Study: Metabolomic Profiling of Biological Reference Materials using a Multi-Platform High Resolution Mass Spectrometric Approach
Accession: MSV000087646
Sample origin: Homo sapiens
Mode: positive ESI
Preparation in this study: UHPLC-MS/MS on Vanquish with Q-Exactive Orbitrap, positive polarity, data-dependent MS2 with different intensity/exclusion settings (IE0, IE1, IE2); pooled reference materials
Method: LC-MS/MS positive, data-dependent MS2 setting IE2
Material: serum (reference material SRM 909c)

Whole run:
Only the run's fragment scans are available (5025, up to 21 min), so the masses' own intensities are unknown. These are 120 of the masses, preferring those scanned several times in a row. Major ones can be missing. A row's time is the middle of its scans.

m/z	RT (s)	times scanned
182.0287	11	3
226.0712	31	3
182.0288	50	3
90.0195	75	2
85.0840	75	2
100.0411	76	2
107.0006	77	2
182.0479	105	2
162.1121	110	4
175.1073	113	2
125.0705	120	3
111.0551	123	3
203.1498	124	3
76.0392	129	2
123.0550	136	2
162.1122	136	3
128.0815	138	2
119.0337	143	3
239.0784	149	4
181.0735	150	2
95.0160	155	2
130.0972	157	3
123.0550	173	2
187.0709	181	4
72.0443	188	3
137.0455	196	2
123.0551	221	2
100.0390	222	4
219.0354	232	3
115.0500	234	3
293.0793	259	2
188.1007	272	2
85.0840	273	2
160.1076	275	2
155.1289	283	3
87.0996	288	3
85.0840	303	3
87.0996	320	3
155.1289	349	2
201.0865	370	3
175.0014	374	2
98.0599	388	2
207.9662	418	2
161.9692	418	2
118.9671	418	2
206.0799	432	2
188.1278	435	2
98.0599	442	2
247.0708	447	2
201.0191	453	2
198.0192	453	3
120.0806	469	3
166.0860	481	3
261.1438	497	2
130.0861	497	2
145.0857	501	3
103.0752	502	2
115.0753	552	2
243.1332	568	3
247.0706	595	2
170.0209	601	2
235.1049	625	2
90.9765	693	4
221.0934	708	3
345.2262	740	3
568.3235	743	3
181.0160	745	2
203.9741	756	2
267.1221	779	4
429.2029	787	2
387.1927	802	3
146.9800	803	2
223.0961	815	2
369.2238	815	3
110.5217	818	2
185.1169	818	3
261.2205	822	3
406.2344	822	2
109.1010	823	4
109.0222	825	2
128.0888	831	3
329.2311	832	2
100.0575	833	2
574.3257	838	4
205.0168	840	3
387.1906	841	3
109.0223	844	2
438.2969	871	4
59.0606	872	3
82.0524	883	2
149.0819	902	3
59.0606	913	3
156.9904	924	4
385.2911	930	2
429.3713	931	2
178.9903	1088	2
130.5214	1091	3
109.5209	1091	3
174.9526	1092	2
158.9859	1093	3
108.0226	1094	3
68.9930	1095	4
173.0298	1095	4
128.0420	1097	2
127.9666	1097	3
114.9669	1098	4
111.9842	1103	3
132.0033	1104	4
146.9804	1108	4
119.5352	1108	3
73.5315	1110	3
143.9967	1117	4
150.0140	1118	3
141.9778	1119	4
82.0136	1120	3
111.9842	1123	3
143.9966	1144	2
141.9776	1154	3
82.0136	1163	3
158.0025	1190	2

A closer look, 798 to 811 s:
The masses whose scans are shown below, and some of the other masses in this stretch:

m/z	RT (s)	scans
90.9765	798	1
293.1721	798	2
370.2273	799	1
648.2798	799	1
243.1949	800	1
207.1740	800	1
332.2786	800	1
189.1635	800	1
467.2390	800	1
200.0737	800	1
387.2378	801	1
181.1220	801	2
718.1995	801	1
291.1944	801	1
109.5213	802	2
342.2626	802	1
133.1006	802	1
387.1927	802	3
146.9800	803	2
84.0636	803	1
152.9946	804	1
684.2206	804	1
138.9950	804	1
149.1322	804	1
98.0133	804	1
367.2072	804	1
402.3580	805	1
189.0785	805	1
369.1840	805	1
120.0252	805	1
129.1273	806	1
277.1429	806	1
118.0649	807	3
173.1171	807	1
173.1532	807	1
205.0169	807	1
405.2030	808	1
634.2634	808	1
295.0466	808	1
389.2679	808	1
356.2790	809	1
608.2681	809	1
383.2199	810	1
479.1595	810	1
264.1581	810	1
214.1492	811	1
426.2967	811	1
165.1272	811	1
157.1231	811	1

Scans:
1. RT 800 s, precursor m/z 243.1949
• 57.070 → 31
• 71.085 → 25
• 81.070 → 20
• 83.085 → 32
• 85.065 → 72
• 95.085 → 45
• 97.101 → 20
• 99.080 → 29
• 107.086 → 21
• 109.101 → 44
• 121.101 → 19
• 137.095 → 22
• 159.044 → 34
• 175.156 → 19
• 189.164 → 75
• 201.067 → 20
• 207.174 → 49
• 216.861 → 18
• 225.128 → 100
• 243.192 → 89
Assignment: Losses from the precursor: 2 H2O to 207.174, 3 H2O to 189.164. Fragments: 207.174 C14H23O+, 189.164 C14H21+, 109.101 C8H13+, 95.085 C7H11+, 85.065 C5H9O+, 83.085 C6H11+. Composition C14H27O3+; not identified further.

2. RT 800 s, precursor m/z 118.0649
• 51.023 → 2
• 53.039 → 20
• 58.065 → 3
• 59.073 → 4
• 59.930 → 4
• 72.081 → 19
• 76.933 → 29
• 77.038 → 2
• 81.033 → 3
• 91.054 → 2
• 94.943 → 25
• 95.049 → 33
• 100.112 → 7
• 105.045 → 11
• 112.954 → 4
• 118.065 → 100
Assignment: Peaks explained: 77.038 C6H5+, 53.039 C4H5+, 51.023 C4H3+. Composition C8H8N+; not identified further.

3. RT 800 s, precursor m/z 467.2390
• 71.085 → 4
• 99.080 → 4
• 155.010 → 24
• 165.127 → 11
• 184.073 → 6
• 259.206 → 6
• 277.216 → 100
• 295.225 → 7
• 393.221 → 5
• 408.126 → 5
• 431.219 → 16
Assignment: Losses from the precursor: 2 H2O to 431.219. Fragments with one fitting formula: 165.127 C11H17O+. Formula candidates: C21H40O9P+ 0.51. If right, neutral C21H39O9P, [M+H]+. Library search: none.

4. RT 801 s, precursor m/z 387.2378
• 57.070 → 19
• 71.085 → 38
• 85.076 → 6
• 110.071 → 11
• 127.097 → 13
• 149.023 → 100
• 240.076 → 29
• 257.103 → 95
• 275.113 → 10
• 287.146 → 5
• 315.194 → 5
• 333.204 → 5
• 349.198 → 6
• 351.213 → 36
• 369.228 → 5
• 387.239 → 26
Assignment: Assigned ions: 257.103 C13H13N4O2+, 149.023 C8H5O3+, 71.085 C5H11+, 57.070 C4H9+. Best ion formula, uncertain: C21H31N4O3+.

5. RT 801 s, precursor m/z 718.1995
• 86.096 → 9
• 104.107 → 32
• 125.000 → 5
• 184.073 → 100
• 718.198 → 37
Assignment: Fragments with one fitting formula: 104.107 C5H14NO+, 86.096 C5H12N+. Possible markers: 104.107 (choline). Formula: undetermined. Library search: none.

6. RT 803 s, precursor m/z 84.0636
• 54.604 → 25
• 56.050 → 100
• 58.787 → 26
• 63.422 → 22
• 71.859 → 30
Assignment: Composition C4H7N2+; not identified further. What was isolated is the M+1 isotope of that ion.

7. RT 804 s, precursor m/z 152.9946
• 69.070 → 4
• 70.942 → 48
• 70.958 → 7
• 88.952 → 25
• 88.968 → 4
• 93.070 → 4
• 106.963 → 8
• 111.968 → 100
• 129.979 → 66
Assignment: Likely inorganic or metal-containing ion. A better scan would help confirm this.

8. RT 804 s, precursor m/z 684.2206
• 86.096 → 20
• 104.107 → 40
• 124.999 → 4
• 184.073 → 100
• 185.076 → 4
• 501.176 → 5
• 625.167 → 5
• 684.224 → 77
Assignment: Fragments with one fitting formula: 104.107 C5H14NO+, 86.096 C5H12N+. Possible markers: 104.107 (choline). Formula: undetermined. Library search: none.

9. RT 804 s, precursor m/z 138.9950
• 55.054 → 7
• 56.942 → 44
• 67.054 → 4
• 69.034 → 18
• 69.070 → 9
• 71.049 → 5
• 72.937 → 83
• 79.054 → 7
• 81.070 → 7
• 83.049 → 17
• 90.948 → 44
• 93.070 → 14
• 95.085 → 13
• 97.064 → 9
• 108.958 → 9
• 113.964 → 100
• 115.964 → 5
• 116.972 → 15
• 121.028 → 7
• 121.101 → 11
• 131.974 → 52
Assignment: Likely inorganic or metal-containing ion.

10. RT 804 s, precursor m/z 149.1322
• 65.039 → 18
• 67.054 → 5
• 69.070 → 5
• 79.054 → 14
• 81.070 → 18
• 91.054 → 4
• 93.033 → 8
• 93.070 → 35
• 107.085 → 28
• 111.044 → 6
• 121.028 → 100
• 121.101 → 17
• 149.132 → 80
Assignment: Losses from the precursor: C2H4 to 121.101, C3H6 to 107.085, C4H8 to 93.070, C5H8 to 81.070. Assigned ions: 107.085 C8H11+, 93.070 C7H9+, 81.070 C6H9+. Composition C11H17+; not identified further.

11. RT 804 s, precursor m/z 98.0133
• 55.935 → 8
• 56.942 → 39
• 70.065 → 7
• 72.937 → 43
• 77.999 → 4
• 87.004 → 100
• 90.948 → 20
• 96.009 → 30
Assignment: Likely inorganic or metal-containing ion. A better scan would help confirm this.

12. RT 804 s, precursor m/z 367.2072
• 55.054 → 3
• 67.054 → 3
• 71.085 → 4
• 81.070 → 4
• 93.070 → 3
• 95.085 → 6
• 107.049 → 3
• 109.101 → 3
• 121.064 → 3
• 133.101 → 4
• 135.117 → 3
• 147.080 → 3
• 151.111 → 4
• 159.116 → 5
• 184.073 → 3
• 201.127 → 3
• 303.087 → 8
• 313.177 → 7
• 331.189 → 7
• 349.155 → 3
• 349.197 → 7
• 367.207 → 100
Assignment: Losses from the precursor: H2O to 349.197. Fragments with one fitting formula: 159.116 C12H15+, 151.111 C10H15O+, 133.101 C10H13+, 95.085 C7H11+, 81.070 C6H9+. Formula: undetermined. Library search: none.

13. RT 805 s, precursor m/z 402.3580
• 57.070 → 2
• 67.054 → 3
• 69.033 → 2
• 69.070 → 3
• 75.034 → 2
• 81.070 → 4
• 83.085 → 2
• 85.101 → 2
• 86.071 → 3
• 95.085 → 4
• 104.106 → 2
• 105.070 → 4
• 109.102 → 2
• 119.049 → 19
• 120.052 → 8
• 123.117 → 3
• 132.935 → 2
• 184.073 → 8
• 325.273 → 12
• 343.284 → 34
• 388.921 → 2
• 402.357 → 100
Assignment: Losses from the precursor: C3H9N to 343.284. Formula candidates: C23H48NO4+ 0.56. Assuming C23H48NO4+: assigned product ions: 343.284 C20H39O4+, 325.273 C20H37O3+, 119.049 C8H7O+, 105.070 C8H9+, 95.085 C7H11+, 81.070 C6H9+. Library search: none.

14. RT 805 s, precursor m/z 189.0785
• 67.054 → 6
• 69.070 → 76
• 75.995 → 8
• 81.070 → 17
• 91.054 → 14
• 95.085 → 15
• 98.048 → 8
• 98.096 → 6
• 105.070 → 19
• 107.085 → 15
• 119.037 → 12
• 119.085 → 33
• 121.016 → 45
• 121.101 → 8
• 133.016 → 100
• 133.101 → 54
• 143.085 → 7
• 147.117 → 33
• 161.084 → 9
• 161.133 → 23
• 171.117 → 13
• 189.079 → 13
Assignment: Losses from the precursor: C4H8 to 133.016, C5H8 to 121.016. Fragments with one fitting formula: 119.085 C9H11+, 107.085 C8H11+, 95.085 C7H11+, 81.070 C6H9+, 69.070 C5H9+. Formula: undetermined. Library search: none.

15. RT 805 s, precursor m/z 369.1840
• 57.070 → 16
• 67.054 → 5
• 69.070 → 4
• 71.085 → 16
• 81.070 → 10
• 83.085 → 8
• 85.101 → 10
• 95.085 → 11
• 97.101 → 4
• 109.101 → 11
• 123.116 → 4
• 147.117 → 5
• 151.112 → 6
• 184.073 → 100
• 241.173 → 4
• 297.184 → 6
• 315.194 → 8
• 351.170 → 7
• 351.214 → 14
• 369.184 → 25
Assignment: Fragments with one fitting formula: 109.101 C8H13+, 95.085 C7H11+, 81.070 C6H9+, 71.085 C5H11+, 57.070 C4H9+. Formula candidates: C18H29N2O4S+ 0.44. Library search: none.

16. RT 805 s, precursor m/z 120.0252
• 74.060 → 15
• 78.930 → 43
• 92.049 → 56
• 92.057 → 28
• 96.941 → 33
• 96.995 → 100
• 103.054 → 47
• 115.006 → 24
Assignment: Formula: undetermined. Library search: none.

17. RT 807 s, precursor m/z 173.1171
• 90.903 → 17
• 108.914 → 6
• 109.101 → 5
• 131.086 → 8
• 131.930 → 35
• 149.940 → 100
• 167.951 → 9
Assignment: Best ion formula, uncertain: C9H17O3+. This spectrum alone may not be enough to confirm it. Much of the strong signal is not assigned to this ion.

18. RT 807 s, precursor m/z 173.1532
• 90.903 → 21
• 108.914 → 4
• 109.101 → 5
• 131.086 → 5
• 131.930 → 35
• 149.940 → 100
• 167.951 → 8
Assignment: Best ion formula, uncertain: C10H21O2+. This ion alone may not settle the call. Much of the strong signal is not assigned to this ion.

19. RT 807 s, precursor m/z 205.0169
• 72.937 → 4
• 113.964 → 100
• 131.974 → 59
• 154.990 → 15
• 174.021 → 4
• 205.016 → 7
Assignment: Likely inorganic or metal-containing ion.

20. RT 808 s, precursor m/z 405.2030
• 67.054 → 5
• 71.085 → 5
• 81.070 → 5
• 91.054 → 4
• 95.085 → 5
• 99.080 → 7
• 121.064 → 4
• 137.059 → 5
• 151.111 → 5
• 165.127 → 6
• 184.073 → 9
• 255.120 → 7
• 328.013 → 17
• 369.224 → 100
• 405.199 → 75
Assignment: Best ion formula, uncertain: C20H34ClO6+. This ion alone may not settle the call.

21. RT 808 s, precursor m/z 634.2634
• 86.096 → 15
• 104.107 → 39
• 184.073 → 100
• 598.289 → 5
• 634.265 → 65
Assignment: Fragments with one fitting formula: 104.107 C5H14NO+, 86.096 C5H12N+. Possible markers: 104.107 (choline). Formula: undetermined. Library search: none.

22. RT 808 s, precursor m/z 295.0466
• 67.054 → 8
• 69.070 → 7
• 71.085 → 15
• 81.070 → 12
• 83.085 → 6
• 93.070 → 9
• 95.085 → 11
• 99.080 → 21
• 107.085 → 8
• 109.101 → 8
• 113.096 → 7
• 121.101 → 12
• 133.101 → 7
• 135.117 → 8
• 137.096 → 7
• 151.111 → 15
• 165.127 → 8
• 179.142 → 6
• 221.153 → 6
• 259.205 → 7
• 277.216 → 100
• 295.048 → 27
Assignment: Fragments with one fitting formula: 99.080 C6H11O+, 95.085 C7H11+, 93.070 C7H9+, 81.070 C6H9+, 71.085 C5H11+. Formula: undetermined. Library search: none.

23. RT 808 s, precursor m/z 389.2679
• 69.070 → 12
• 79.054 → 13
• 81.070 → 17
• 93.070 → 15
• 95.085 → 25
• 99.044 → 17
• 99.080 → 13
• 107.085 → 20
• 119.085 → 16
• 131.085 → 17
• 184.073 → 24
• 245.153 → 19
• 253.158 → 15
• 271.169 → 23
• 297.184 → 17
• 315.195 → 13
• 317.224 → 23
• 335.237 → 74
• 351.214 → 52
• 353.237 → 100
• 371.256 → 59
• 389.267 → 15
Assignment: Losses from the precursor: 3 H2O to 335.237. Assigned product ions: 371.256 C24H35O3+, 335.237 C24H31O+. Likely formula C24H36O4 ([M+H]+, ion C24H37O4+).

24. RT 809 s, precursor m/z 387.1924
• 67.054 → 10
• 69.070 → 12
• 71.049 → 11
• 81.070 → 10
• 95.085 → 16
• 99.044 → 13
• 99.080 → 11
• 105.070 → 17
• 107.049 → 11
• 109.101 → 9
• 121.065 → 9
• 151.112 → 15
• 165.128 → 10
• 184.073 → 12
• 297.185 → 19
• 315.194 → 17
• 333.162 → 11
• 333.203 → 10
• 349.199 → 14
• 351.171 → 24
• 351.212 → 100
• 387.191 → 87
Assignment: Losses from the precursor: 2 H2O to 351.171, 3 H2O to 333.162. Fragments with one fitting formula: 151.112 C10H15O+, 105.070 C8H9+, 99.044 C5H7O2+, 95.085 C7H11+, 69.070 C5H9+. Formula: undetermined. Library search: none.

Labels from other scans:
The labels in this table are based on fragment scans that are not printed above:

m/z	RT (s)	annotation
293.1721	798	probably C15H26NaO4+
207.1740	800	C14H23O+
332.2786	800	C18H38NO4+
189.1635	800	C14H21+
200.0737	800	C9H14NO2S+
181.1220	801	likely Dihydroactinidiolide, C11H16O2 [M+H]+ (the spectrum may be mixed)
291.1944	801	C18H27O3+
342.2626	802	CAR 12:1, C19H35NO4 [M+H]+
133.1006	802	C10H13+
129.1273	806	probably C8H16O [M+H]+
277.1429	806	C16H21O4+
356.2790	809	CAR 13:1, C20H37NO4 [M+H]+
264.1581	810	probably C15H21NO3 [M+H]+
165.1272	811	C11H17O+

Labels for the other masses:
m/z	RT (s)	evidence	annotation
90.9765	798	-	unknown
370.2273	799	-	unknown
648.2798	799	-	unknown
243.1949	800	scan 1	C14H27O3+
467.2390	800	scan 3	unknown
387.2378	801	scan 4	tentatively C21H31N4O3+
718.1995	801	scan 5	unknown
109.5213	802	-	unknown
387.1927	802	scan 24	unknown
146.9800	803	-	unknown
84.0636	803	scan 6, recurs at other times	perhaps an isotope peak of C4H7N2+ (perhaps background, or a peak's tail)
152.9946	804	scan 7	probably an inorganic or metal-containing ion
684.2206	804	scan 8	unknown
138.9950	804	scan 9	probably an inorganic or metal-containing ion
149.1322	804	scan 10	C11H17+
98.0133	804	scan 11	probably an inorganic or metal-containing ion
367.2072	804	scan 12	unknown
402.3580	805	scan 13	unknown
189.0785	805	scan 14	unknown
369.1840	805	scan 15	unknown
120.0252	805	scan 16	unknown
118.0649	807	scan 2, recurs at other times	probably C8H8N+ (perhaps background, or a peak's tail)
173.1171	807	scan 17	tentatively C9H17O3+ (the spectrum may be mixed)
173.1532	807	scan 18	tentatively C10H21O2+ (the spectrum may be mixed)
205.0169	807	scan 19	probably an inorganic or metal-containing ion
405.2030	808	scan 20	tentatively C20H34ClO6+
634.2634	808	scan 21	unknown
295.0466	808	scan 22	unknown
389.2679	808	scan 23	probably C24H36O4 [M+H]+
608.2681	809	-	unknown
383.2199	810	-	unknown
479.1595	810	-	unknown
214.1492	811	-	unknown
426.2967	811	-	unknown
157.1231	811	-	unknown